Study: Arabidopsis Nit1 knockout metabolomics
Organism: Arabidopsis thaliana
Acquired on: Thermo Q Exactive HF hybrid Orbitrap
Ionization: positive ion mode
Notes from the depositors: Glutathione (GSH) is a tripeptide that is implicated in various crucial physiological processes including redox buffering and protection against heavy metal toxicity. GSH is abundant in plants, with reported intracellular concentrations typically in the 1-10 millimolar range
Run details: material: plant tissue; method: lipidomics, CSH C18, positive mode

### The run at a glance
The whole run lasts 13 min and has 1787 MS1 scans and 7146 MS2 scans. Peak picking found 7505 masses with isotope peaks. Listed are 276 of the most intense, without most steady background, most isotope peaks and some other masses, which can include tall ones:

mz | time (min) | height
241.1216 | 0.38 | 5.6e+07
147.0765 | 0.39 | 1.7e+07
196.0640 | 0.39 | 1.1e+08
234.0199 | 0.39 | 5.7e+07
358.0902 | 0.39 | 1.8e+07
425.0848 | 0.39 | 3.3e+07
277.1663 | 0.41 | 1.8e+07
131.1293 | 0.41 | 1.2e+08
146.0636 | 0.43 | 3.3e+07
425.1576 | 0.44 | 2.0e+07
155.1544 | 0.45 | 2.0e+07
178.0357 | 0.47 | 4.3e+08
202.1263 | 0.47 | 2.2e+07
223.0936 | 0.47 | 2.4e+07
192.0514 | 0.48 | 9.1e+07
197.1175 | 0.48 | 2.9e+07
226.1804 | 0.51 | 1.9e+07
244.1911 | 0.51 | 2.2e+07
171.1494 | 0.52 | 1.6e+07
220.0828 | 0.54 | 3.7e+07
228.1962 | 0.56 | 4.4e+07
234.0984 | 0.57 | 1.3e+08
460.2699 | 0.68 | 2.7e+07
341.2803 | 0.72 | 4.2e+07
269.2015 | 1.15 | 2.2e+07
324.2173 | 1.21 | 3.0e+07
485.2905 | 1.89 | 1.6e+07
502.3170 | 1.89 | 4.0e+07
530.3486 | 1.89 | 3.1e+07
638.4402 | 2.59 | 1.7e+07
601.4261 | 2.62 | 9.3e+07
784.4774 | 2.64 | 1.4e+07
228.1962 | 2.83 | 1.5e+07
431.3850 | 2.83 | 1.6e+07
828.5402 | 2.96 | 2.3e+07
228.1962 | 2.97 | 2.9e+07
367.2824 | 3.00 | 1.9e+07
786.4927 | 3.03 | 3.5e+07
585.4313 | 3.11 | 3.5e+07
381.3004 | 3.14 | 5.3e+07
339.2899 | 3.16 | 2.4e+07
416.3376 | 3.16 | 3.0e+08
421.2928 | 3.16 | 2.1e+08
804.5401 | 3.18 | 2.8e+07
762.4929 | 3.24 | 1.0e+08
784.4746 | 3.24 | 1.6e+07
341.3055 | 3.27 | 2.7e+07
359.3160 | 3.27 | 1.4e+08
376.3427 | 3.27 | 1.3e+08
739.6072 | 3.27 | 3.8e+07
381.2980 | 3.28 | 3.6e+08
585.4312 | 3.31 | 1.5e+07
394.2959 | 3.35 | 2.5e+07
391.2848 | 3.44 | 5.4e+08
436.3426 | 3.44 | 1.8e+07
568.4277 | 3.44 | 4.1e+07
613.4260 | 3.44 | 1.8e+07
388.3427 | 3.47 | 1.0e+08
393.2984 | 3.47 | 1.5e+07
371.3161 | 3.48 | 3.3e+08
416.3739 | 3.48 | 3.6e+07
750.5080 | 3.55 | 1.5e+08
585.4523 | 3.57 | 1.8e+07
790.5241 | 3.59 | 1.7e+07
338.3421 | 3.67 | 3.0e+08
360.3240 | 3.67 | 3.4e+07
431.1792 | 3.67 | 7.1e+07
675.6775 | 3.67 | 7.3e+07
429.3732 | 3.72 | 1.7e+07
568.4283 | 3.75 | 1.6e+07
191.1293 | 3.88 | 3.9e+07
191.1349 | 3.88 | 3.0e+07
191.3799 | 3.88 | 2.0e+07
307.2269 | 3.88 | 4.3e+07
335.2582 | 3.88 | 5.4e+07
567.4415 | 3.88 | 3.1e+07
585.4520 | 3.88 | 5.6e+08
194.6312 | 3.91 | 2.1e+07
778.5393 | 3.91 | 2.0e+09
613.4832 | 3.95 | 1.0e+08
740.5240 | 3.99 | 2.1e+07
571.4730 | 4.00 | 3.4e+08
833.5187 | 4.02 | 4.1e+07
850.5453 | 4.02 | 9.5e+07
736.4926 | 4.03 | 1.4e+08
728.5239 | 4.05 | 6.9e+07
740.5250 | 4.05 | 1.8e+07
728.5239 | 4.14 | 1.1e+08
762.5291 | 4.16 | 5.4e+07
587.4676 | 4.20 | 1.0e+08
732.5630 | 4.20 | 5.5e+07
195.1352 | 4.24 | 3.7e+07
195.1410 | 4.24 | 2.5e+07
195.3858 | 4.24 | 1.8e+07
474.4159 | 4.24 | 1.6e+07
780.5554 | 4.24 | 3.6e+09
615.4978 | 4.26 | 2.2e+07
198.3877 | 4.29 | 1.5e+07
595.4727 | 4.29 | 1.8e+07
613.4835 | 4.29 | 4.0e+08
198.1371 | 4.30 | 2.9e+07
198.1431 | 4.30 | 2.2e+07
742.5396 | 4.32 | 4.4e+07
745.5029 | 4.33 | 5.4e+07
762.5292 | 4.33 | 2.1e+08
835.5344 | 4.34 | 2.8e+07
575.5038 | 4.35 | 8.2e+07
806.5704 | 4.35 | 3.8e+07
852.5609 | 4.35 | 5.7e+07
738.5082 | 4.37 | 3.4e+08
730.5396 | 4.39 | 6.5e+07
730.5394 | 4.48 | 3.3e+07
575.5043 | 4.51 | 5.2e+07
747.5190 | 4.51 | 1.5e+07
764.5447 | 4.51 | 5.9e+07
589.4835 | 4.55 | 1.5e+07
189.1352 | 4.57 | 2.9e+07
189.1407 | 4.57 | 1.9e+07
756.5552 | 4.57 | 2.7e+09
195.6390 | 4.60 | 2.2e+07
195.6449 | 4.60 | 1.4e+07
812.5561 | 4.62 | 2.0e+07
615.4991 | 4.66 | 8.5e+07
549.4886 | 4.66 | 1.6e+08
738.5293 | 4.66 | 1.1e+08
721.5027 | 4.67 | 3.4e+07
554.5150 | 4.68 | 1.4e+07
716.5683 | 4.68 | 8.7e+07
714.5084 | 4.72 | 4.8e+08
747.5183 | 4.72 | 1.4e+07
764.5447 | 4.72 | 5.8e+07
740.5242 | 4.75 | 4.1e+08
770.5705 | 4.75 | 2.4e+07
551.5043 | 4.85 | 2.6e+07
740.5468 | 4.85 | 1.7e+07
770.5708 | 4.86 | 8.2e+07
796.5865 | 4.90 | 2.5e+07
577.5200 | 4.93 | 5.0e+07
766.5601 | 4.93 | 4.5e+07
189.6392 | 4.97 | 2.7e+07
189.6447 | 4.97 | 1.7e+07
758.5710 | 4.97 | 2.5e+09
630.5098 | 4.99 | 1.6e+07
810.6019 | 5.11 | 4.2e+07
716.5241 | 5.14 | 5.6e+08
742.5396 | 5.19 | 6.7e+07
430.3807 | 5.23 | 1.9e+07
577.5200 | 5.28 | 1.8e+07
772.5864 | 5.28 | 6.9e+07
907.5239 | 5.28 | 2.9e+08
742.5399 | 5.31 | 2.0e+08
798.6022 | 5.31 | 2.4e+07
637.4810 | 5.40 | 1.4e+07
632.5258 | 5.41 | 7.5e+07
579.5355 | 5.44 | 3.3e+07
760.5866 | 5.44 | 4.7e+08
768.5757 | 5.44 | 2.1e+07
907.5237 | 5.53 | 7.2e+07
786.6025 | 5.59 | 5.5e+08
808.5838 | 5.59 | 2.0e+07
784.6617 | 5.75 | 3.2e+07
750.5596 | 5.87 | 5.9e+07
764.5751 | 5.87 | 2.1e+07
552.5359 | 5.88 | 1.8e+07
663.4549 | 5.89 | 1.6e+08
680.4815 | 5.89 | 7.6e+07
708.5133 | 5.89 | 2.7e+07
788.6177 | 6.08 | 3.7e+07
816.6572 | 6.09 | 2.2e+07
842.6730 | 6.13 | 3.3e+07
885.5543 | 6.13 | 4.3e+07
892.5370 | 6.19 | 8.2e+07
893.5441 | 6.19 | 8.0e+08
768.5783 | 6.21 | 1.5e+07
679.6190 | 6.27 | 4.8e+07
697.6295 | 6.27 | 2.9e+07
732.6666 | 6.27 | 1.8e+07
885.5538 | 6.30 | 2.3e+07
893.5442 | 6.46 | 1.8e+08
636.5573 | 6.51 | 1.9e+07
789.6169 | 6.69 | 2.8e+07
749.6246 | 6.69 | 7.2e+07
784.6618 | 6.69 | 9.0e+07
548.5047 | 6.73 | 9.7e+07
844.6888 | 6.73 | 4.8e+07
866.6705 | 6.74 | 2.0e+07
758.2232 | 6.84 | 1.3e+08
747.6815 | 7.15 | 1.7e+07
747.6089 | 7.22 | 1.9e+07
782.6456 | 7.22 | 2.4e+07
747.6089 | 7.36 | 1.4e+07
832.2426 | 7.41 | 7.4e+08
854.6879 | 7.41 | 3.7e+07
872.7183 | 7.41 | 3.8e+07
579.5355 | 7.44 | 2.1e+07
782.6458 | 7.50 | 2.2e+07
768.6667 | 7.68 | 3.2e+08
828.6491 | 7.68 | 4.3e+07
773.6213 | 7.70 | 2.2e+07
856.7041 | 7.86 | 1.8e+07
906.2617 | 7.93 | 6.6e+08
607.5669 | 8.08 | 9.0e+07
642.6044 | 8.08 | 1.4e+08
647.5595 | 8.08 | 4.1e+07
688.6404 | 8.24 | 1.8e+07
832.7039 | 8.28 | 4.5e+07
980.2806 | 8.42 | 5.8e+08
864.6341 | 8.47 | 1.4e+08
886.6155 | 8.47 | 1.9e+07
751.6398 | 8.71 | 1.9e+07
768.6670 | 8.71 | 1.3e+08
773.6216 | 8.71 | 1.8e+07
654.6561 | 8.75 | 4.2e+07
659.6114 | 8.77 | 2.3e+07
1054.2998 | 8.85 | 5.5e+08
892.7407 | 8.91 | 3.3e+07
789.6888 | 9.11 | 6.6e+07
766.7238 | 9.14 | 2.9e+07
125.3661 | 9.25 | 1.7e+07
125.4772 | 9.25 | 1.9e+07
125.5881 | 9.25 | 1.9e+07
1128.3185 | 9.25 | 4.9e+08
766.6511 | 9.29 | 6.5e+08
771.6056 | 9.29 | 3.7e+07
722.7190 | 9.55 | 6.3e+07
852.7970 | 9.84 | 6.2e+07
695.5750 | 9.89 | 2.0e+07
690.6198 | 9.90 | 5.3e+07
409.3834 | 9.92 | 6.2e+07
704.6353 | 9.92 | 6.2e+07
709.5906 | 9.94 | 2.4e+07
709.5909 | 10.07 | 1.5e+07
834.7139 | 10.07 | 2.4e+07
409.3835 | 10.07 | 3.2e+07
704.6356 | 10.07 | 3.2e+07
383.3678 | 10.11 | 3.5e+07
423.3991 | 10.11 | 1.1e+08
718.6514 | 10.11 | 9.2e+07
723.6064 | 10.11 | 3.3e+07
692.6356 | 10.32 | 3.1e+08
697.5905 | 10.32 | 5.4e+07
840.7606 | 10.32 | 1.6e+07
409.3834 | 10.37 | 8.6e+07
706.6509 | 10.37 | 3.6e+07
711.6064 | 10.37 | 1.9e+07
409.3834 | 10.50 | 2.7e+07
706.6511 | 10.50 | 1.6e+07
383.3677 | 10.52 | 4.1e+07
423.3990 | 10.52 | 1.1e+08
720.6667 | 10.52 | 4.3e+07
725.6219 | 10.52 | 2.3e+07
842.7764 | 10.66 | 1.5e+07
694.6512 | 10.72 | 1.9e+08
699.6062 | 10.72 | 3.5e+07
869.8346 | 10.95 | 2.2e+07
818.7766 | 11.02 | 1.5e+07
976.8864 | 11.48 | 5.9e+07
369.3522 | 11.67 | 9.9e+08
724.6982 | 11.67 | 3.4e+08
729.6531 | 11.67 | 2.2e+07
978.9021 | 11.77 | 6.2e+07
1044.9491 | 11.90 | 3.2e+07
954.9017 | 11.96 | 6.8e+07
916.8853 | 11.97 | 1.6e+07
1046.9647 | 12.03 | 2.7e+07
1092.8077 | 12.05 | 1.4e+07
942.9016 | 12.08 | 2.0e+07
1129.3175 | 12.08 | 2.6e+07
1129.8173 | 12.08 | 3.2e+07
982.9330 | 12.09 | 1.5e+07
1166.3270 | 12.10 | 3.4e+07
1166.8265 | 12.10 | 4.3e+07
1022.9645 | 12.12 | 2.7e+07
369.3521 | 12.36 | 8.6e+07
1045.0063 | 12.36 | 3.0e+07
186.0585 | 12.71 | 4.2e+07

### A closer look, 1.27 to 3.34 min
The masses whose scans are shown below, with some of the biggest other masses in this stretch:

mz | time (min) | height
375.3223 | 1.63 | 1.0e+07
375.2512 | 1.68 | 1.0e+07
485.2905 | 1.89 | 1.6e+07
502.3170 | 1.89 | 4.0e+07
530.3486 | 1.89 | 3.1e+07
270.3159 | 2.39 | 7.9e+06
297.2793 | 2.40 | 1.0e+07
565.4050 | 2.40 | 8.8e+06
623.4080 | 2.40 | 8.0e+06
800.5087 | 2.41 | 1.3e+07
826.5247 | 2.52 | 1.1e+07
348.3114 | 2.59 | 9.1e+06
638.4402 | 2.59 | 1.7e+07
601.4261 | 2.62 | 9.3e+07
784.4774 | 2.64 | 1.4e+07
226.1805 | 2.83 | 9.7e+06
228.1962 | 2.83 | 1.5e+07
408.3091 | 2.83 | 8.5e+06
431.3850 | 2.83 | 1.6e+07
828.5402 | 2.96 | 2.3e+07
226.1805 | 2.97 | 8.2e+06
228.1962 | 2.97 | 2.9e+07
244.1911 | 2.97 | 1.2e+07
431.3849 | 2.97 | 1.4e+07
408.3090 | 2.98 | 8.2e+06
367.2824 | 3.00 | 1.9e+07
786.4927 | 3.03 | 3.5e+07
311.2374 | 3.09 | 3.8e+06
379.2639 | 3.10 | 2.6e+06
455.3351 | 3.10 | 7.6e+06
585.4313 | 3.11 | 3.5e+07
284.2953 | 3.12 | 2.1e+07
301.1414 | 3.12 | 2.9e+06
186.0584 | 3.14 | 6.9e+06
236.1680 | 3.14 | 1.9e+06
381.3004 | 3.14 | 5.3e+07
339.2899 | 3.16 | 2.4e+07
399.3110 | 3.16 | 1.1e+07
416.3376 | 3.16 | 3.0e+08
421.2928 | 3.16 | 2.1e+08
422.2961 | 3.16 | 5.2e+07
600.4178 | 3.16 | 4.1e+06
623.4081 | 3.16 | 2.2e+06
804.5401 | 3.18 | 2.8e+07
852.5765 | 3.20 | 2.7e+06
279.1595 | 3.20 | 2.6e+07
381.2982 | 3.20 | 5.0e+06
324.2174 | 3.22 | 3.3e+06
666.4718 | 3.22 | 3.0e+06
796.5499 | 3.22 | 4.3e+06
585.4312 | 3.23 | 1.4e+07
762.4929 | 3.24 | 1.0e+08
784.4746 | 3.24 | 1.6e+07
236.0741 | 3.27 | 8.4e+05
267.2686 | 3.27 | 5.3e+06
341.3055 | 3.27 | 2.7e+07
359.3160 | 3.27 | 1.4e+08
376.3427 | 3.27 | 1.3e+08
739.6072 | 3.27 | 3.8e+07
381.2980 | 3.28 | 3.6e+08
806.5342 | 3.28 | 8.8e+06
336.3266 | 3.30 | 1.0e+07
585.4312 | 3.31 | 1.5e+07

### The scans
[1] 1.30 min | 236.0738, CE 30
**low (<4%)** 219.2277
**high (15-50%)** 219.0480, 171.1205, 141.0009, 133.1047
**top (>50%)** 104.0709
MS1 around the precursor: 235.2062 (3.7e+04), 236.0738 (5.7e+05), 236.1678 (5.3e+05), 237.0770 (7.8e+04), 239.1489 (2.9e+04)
Mass differences fit NH3 to 219.0480. Low-mass fragments fit 104.0709 C4H10NO2+. Tentative formulas, best first: C6H15NNaO7+ 0.17. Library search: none.

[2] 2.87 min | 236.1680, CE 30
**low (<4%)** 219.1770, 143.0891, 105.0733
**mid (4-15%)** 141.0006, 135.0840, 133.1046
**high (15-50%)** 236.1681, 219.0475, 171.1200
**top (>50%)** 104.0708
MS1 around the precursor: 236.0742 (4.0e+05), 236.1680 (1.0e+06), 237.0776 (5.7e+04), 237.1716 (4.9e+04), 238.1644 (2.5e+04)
Tentative formulas, best first: C11H26NO2S+ 0.71. The first would be C11H25NO2S as [M+H]+. If C11H26NO2S+: peaks explained: 171.1200 C10H19S+, 135.0840 C6H15OS+, 133.1046 C7H17S+, 104.0708 C4H10NO2+. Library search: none.

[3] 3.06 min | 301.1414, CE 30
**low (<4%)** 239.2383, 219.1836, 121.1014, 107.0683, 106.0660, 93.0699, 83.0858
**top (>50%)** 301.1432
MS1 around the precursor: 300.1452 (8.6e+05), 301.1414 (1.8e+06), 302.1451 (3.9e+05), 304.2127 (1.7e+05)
Tentatively Dibutyl phthalate, CCCCOC(=O)c1ccccc1C(=O)OCCCC or a related isomer (C16H22O4, [M+Na]+). (p = 0.59). Class: Benzene and substituted derivatives. Another ion of the same compound would help confirm this.
Peaks:
- 83.0858 = C6H11+
- 93.0699 = C7H9+
- 301.1432 = precursor

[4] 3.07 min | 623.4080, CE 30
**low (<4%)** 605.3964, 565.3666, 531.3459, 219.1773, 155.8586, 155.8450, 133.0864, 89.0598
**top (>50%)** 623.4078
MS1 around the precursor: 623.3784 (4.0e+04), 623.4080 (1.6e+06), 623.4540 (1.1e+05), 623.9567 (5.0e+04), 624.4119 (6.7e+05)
Likely formula C40H56O4 ([M+Na]+, ion C40H56NaO4+). (p = 0.84). Class: Prenol lipids. A better scan would help confirm this.
Chance of each structure for C40H56O4 [M+Na]+:
- 9'-cis-neoxanthin, CC(C=C=C1C(C)(C)CC(O)CC1(C)O)=CC=CC(C)=CC=CC=C(C)C=CC=C(C)C=CC12OC1(C)CC(O)CC2(C)C (0.10)
- CC(=O)CC(O)CC(C)=C(C)CC(=O)C(C)=CC=CC(C)=CC=CC=C(C)C=CC=C(C)C=CC1=C(C)CC(O)CC1(C)C (in silico) (0.04)
- capsorubin, CC(C=CC=C(C)C=CC(=O)C1(C)CC(O)CC1(C)C)=CC=CC=C(C)C=CC=C(C)C=CC(=O)C1(C)CC(O)CC1(C)C (0.03)
- not listed (0.83)
Peaks:
- 531.3459 = C33H48NaO4+
- 565.3666 = C37H50NaO3+
- 605.3964 = C40H54NaO3+
- 623.4078 = precursor

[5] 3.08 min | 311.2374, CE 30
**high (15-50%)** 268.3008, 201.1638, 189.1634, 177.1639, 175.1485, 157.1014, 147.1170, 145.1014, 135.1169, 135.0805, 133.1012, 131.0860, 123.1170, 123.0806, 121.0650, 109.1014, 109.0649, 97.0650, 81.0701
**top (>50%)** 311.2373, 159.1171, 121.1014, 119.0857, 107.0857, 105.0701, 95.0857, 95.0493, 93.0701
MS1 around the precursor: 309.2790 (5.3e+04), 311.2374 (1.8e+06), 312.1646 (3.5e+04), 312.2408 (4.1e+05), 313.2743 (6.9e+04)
Ion formula C22H31O+; adduct and structure open. (p = 0.99).
Peaks:
- 81.0701 = C6H9+
- 93.0701 = C7H9+
- 95.0493 = C6H7O+
- 95.0857 = C7H11+
- 97.0650 = C6H9O+
- 105.0701 = C8H9+
- 107.0857 = C8H11+
- 109.0649 = C7H9O+
- 109.1014 = C8H13+
- 119.0857 = C9H11+
- 121.0650 = C8H9O+
- 123.0806 = C8H11O+
- 123.1170 = C9H15+
- 131.0860 = C10H11+
- 133.1012 = C10H13+
- 135.0805 = C9H11O+
- 135.1169 = C10H15+
- 145.1014 = C11H13+
- 147.1170 = C11H15+
- 157.1014 = C12H13+
- 159.1171 = C12H15+
- 175.1485 = C13H19+
- 177.1639 = C13H21+
- 189.1634 = C14H21+
- 201.1638 = C15H21+
- 311.2373 = precursor

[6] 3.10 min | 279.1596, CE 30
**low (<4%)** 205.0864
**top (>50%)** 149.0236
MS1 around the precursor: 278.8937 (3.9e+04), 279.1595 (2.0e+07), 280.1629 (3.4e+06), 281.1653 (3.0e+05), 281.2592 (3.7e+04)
Tentatively Dibutyl phthalate, CCCCOC(=O)c1ccccc1C(=O)OCCCC or a related isomer (C16H22O4, [M+H]+). (p = 0.63). Class: Benzene and substituted derivatives.
Chance of each structure for C16H22O4 [M+H]+:
- Dibutyl phthalate, CCCCOC(=O)c1ccccc1C(=O)OCCCC (0.48)
- Diisobutyl phthalate, CC(C)COC(=O)c1ccccc1C(=O)OCC(C)C (0.07)
- Octyl hydrogen phthalate, CCCCCCCCOC(=O)c1ccccc1C(=O)O (0.06)
- not listed (0.39)
Peaks:
- 149.0236 = C8H5O3+

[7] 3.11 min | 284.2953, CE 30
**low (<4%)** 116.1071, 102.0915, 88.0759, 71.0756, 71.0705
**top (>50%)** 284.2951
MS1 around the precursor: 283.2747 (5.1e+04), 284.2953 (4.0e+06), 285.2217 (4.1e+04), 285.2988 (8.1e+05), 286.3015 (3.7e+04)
Likely formula C18H37NO ([M+H]+, ion C18H38NO+). (p = 0.99).
Chance of each structure for C18H37NO [M+H]+:
- N,N-dimethylhexadecanamide, CCCCCCCCCCCCCCCC(=O)N(C)C (0.10)
- not listed (0.90)
Peaks:
- 88.0759 = C4H10NO+
- 102.0915 = C5H12NO+
- 116.1071 = C6H14NO+
- 284.2951 = precursor

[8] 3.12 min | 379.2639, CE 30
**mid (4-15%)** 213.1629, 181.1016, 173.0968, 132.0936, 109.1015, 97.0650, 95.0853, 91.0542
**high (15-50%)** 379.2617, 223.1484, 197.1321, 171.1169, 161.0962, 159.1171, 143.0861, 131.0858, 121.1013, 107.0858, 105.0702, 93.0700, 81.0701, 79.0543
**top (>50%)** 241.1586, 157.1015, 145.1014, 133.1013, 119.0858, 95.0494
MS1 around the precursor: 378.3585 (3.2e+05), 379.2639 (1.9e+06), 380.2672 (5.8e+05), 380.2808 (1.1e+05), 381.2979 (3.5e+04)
Ion formula C26H35O2+; adduct and structure open. (p = 0.96). Class: Prenol lipids.
Peaks:
- 79.0543 = C6H7+
- 81.0701 = C6H9+
- 91.0542 = C7H7+
- 93.0700 = C7H9+
- 95.0494 = C6H7O+
- 95.0853 = C7H11+
- 97.0650 = C6H9O+
- 105.0702 = C8H9+
- 107.0858 = C8H11+
- 109.1015 = C8H13+
- 119.0858 = C9H11+
- 131.0858 = C10H11+
- 133.1013 = C10H13+
- 143.0861 = C11H11+
- 145.1014 = C11H13+
- 157.1015 = C12H13+
- 159.1171 = C12H15+
- 161.0962 = C11H13O+
- 171.1169 = C13H15+
- 173.0968 = C12H13O+
- 181.1016 = C14H13+
- 197.1321 = C15H17+
- 223.1484 = C17H19+
- 241.1586 = C17H21O+
- 379.2617 = precursor

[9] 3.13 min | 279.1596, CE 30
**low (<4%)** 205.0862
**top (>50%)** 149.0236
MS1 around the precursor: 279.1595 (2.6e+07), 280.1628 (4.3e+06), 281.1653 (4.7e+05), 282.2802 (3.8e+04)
Tentatively Dibutyl phthalate, CCCCOC(=O)c1ccccc1C(=O)OCCCC or a related isomer (C16H22O4, [M+H]+). (p = 0.61). Class: Benzene and substituted derivatives.
Chance of each structure for C16H22O4 [M+H]+:
- Dibutyl phthalate, CCCCOC(=O)c1ccccc1C(=O)OCCCC (0.47)
- Diisobutyl phthalate, CC(C)COC(=O)c1ccccc1C(=O)OCC(C)C (0.06)
- Octyl hydrogen phthalate, CCCCCCCCOC(=O)c1ccccc1C(=O)O (0.05)
- not listed (0.42)
Peaks:
- 149.0236 = C8H5O3+

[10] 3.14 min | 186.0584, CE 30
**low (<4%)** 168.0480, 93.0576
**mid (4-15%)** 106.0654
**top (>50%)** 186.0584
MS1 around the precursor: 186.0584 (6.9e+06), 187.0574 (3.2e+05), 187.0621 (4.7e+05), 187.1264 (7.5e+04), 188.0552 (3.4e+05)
Tentative composition C8H12NO2S+. This spectrum alone may not be enough to confirm it. (p = 0.81).
Peaks:
- 93.0576 = C6H7N+•
- 106.0654 = C7H8N+
- 168.0480 = C8H10NOS+
- 186.0584 = precursor

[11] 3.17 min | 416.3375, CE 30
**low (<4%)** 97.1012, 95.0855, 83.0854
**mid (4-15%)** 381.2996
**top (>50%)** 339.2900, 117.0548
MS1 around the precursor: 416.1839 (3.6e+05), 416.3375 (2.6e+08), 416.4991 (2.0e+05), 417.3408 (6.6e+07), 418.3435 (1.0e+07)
Ion formula C23H46NO5+; adduct and structure open. (p = 1.00). Class: Glycerolipids.
Peaks:
- 117.0548 = C5H9O3+
- 339.2900 = C21H39O3+
- 381.2996 = C23H41O4+

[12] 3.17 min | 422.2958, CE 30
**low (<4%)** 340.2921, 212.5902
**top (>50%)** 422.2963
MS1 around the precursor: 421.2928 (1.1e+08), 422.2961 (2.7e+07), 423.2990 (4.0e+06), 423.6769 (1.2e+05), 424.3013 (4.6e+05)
Ion formula C23H42NaO5+; adduct and structure open. What was isolated is the M+1 isotope of that ion.

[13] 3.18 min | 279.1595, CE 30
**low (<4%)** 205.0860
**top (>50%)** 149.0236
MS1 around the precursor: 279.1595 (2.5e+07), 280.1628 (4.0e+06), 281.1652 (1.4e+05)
Tentatively Dibutyl phthalate, CCCCOC(=O)c1ccccc1C(=O)OCCCC or a related isomer (C16H22O4, [M+H]+). (p = 0.62). Class: Benzene and substituted derivatives.
Chance of each structure for C16H22O4 [M+H]+:
- Dibutyl phthalate, CCCCOC(=O)c1ccccc1C(=O)OCCCC (0.48)
- Diisobutyl phthalate, CC(C)COC(=O)c1ccccc1C(=O)OCC(C)C (0.07)
- Octyl hydrogen phthalate, CCCCCCCCOC(=O)c1ccccc1C(=O)O (0.06)
- Butyl isobutyl phthalate, CCCCOC(=O)c1ccccc1C(=O)OCC(C)C (0.03)
- not listed (0.36)
Peaks:
- 149.0236 = C8H5O3+

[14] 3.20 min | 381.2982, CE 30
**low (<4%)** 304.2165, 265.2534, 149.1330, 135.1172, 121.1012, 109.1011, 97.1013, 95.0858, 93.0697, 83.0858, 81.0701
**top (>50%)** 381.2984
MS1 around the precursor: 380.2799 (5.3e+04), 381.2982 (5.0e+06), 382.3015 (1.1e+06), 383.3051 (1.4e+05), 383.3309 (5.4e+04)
Tentatively the lipid MG 18:0 (C21H42O4, [M+Na]+). (p = 0.65).
Peaks:
- 81.0701 = C6H9+
- 83.0858 = C6H11+
- 93.0697 = C7H9+
- 95.0858 = C7H11+
- 97.1013 = C7H13+
- 109.1011 = C8H13+
- 135.1172 = C10H15+
- 149.1330 = C11H17+
- 265.2534 = C18H33O+
- 381.2984 = precursor

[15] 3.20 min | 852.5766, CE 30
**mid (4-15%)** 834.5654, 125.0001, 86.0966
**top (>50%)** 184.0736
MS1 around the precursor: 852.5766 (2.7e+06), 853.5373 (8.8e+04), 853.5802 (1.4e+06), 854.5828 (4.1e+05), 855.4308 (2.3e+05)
Ion formula C47H83NO10P+; adduct and structure open. (p = 0.99). Class: Glycerophospholipids.
Peaks:
- 86.0966 = C5H12N+
- 125.0001 = C2H6O4P+
- 184.0736 = C5H15NO4P+
- 834.5654 = C47H81NO9P+

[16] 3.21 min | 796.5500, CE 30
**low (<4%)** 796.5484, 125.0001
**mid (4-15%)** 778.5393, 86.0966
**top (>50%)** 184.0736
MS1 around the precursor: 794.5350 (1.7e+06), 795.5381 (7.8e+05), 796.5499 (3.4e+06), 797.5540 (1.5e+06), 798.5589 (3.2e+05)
Likely formula C44H78NO9P ([M+H]+, ion C44H79NO9P+). (p = 0.96). Class: Glycerophospholipids.
Peaks:
- 86.0966 = C5H12N+
- 184.0736 = C5H15NO4P+
- 778.5393 = C44H77NO8P+
- 796.5484 = precursor

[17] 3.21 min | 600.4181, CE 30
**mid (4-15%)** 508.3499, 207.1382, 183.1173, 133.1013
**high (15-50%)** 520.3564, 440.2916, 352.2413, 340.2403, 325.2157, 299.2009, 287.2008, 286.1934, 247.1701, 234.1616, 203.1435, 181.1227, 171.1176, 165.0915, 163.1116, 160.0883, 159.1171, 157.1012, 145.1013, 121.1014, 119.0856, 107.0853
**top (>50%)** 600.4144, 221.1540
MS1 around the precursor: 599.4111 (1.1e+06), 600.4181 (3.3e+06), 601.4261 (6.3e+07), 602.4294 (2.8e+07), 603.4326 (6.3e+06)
Low-mass fragments fit 171.1176 C13H15+, 165.0915 C10H13O2+, 163.1116 C11H15O+, 159.1171 C12H15+, 157.1012 C12H13+, 145.1013 C11H13+, 133.1013 C10H13+, 119.0856 C9H11+, 107.0853 C8H11+. Formula: undetermined. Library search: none.

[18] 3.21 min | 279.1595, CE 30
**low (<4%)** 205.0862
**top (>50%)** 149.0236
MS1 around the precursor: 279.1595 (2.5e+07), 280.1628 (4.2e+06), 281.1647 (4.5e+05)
Tentatively Dibutyl phthalate, CCCCOC(=O)c1ccccc1C(=O)OCCCC or a related isomer (C16H22O4, [M+H]+). (p = 0.63). Class: Benzene and substituted derivatives.
Chance of each structure for C16H22O4 [M+H]+:
- Dibutyl phthalate, CCCCOC(=O)c1ccccc1C(=O)OCCCC (0.48)
- Diisobutyl phthalate, CC(C)COC(=O)c1ccccc1C(=O)OCC(C)C (0.07)
- Octyl hydrogen phthalate, CCCCCCCCOC(=O)c1ccccc1C(=O)O (0.06)
- not listed (0.39)
Peaks:
- 149.0236 = C8H5O3+

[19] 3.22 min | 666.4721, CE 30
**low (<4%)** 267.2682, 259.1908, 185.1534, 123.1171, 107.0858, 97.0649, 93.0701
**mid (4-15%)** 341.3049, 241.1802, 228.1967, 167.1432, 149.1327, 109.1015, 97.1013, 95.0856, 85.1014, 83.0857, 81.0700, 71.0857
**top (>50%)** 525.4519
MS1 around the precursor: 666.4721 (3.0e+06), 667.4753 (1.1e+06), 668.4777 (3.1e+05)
Ion formula C34H69NO9P+; adduct and structure open. (p = 1.00). Class: Glycerophospholipids.
Peaks:
- 71.0857 = C5H11+
- 81.0700 = C6H9+
- 83.0857 = C6H11+
- 85.1014 = C6H13+
- 95.0856 = C7H11+
- 97.1013 = C7H13+
- 109.1015 = C8H13+
- 149.1327 = C11H17+
- 167.1432 = C11H19O+
- 228.1967 = C13H26NO2+
- 241.1802 = C14H25O3+
- 341.3049 = C21H41O3+
- 525.4519 = C32H61O5+

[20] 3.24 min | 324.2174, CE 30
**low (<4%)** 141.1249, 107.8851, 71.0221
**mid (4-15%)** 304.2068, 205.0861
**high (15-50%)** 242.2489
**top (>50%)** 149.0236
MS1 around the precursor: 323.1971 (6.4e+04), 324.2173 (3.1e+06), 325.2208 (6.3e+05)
Likely formula C18H26O4 ([M+NH4]+, ion C18H30NO4+). (p = 0.82). Class: Benzene and substituted derivatives.
Chance of each structure for C18H26O4 [M+NH4]+:
- 1-O-butyl 2-O-hexyl benzene-1,2-dicarboxylate, CCCCCCOC(=O)c1ccccc1C(=O)OCCCC (0.12)
- not listed (0.88)
Peaks:
- 149.0236 = C8H5O3+

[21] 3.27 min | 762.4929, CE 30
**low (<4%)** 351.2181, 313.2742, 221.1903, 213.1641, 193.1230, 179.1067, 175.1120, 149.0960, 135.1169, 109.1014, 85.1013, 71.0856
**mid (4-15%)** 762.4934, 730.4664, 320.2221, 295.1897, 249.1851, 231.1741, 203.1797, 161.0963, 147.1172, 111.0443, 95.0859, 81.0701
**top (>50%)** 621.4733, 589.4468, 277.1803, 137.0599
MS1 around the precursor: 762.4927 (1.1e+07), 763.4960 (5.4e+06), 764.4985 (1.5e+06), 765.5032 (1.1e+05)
Tentatively CCCCCCCCCCCCCC(=O)OCC(COP(=O)(O)OCCN)OC(=O)CCCC=CCC1C(O)CC(O)C1C=CC(O)CCCCC or a related isomer (C39H72NO11P, [M+H]+). Another ion of the same compound would help confirm this. (p = 0.50).
Peaks:
- 81.0701 = C6H9+
- 95.0859 = C7H11+
- 111.0443 = C6H7O2+
- 137.0599 = C8H9O2+
- 147.1172 = C11H15+
- 161.0963 = C11H13O+
- 203.1797 = C15H23+
- 231.1741 = C16H23O+
- 249.1851 = C16H25O2+
- 277.1803 = C17H25O3+
- 320.2221 = C19H30NO3+
- 589.4468 = C36H61O6+
- 621.4733 = C37H65O7+
- 730.4664 = C38H69NO10P+
- 762.4934 = precursor

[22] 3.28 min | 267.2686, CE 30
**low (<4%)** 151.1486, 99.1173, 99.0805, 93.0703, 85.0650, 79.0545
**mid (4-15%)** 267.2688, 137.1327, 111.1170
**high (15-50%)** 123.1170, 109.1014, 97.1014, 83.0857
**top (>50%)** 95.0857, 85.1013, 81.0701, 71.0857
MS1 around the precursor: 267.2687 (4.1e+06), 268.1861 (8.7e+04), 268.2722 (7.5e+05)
Ion formula C18H35O+; adduct and structure open. (p = 1.00).
Peaks:
- 71.0857 = C5H11+
- 81.0701 = C6H9+
- 83.0857 = C6H11+
- 85.1013 = C6H13+
- 95.0857 = C7H11+
- 97.1014 = C7H13+
- 109.1014 = C8H13+
- 111.1170 = C8H15+
- 123.1170 = C9H15+
- 137.1327 = C10H17+
- 267.2688 = precursor

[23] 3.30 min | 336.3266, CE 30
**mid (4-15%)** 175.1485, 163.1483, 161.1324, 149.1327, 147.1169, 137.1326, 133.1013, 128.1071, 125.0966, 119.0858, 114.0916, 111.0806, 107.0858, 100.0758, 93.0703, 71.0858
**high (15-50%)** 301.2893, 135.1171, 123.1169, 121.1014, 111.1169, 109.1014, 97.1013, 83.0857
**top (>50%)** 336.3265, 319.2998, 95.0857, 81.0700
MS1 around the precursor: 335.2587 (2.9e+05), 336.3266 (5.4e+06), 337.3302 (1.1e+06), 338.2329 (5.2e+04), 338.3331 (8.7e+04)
Likely formula C22H41NO ([M+H]+, ion C22H42NO+). (p = 0.95).
Peaks:
- 71.0858 = C5H11+
- 81.0700 = C6H9+
- 83.0857 = C6H11+
- 93.0703 = C7H9+
- 95.0857 = C7H11+
- 97.1013 = C7H13+
- 100.0758 = C5H10NO+
- 107.0858 = C8H11+
- 109.1014 = C8H13+
- 111.0806 = C7H11O+
- 111.1169 = C8H15+
- 114.0916 = C6H12NO+
- 119.0858 = C9H11+
- 123.1169 = C9H15+
- 125.0966 = C8H13O+
- 128.1071 = C7H14NO+
- 133.1013 = C10H13+
- 135.1171 = C10H15+
- 137.1326 = C10H17+
- 147.1169 = C11H15+
- 149.1327 = C11H17+
- 161.1324 = C12H17+
- 163.1483 = C12H19+
- 175.1485 = C13H19+
- 301.2893 = C22H37+
- 319.2998 = C22H39O+
- 336.3265 = precursor

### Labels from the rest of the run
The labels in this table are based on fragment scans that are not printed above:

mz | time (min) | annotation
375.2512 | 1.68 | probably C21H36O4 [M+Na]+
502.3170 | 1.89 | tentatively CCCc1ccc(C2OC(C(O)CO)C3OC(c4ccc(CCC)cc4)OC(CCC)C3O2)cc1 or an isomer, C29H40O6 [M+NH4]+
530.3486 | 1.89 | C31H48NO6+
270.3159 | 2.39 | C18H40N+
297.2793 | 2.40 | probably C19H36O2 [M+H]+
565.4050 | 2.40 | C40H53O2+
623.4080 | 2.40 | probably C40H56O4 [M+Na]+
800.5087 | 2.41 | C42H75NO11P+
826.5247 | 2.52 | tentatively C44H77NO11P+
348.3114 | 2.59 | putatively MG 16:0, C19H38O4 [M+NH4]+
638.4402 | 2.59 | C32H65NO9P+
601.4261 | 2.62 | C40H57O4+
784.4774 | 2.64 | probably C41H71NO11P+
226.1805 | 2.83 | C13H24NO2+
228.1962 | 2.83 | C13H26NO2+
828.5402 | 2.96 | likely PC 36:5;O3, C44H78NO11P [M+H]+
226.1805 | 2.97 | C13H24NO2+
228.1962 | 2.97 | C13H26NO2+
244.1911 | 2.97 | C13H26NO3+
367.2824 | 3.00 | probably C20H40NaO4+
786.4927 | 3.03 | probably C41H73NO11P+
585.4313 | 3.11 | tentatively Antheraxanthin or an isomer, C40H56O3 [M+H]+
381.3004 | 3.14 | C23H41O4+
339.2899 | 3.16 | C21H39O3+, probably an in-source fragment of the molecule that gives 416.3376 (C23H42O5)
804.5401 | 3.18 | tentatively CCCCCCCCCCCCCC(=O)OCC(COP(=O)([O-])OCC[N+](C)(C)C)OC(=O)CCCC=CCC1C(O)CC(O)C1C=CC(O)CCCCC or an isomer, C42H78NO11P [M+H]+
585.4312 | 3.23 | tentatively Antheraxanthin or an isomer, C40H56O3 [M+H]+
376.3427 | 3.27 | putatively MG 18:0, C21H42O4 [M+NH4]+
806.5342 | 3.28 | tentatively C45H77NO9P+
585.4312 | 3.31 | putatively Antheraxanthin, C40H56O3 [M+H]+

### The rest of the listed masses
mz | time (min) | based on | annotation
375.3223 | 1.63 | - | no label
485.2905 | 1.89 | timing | probably [M+H]+ of the molecule that gives 502.3170 (C29H40O6)
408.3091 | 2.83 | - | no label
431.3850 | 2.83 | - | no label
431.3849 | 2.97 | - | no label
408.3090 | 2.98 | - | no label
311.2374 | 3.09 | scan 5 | C22H31O+
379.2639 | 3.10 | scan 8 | C26H35O2+
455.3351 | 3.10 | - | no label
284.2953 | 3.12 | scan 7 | probably C18H37NO [M+H]+
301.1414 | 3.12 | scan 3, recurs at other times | tentatively Dibutyl phthalate or an isomer, C16H22O4 [M+Na]+, usually a lab contaminant (perhaps background, or a peak's tail)
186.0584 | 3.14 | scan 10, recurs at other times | tentatively C8H12NO2S+ (perhaps background, or a peak's tail)
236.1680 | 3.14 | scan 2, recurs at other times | no label (perhaps background, or a peak's tail)
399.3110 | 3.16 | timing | probably [M+H]+ of the molecule that gives 416.3376 (C23H42O5)
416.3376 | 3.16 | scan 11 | C23H46NO5+, which with 399.3110, 421.2928 and 339.2899 fits [M+NH4]+ of C23H42O5
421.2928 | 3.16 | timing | probably [M+Na]+ of the molecule that gives 416.3376 (C23H42O5)
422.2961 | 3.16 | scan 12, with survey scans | probably an isotope peak of 421.2928
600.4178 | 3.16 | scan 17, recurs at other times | no label (perhaps background, or a peak's tail)
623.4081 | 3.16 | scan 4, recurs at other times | probably C40H56O4 [M+Na]+ (perhaps background, or a peak's tail)
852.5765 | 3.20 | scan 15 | C47H83NO10P+
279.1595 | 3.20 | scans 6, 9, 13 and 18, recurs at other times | tentatively Dibutyl phthalate or an isomer, C16H22O4 [M+H]+, usually a lab contaminant (perhaps background, or a peak's tail)
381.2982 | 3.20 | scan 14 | tentatively MG 18:0, C21H42O4 [M+Na]+
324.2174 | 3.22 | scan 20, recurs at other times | probably C18H26O4 [M+NH4]+ (perhaps background, or a peak's tail)
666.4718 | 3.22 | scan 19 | C34H69NO9P+
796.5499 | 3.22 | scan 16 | probably C44H78NO9P [M+H]+
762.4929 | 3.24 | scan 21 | tentatively CCCCCCCCCCCCCC(=O)OCC(COP(=O)(O)OCCN)OC(=O)CCCC=CCC1C(O)CC(O)C1C=CC(O)CCCCC or an isomer, C39H72NO11P [M+H]+
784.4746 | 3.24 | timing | probably [M+Na]+ of the molecule that gives 762.4929 (C39H72NO11P)
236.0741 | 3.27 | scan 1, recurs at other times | no label (perhaps background, or a peak's tail)
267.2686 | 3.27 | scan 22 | C18H35O+
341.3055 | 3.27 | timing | probably [M+H-H2O]+ of the molecule that gives 376.3427 (putatively MG 18:0)
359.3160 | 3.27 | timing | probably [M+H]+ of the molecule that gives 376.3427 (putatively MG 18:0)
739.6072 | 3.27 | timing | probably [2M+Na]+ of the molecule that gives 376.3427 (putatively MG 18:0)
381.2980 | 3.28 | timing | probably [M+Na]+ of the molecule that gives 376.3427 (putatively MG 18:0)
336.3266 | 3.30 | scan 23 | probably C22H41NO [M+H]+

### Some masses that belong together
- At 1.89 min, 2 masses probably come from one molecule, tentatively CCCc1ccc(C2OC(C(O)CO)C3OC(c4ccc(CCC)cc4)OC(CCC)C3O2)cc1 or an isomer (C29H40O6): 502.3170 [M+NH4]+ and 485.2905 [M+H]+.
- At 3.16 min, 4 masses probably come from one molecule, C23H42O5: 416.3376 [M+NH4]+, 399.3110 [M+H]+, 421.2928 [M+Na]+ and 339.2899 fragment.
- At 3.24 min, 2 masses probably come from one molecule, tentatively CCCCCCCCCCCCCC(=O)OCC(COP(=O)(O)OCCN)OC(=O)CCCC=CCC1C(O)CC(O)C1C=CC(O)CCCCC or an isomer (C39H72NO11P): 762.4929 [M+H]+ and 784.4746 [M+Na]+.
- At 3.27 min, 5 masses probably come from one molecule, putatively MG 18:0 (C21H42O4): 376.3427 [M+NH4]+, 359.3160 [M+H]+, 381.2980 [M+Na]+, 341.3055 [M+H-H2O]+ and 739.6072 [2M+Na]+.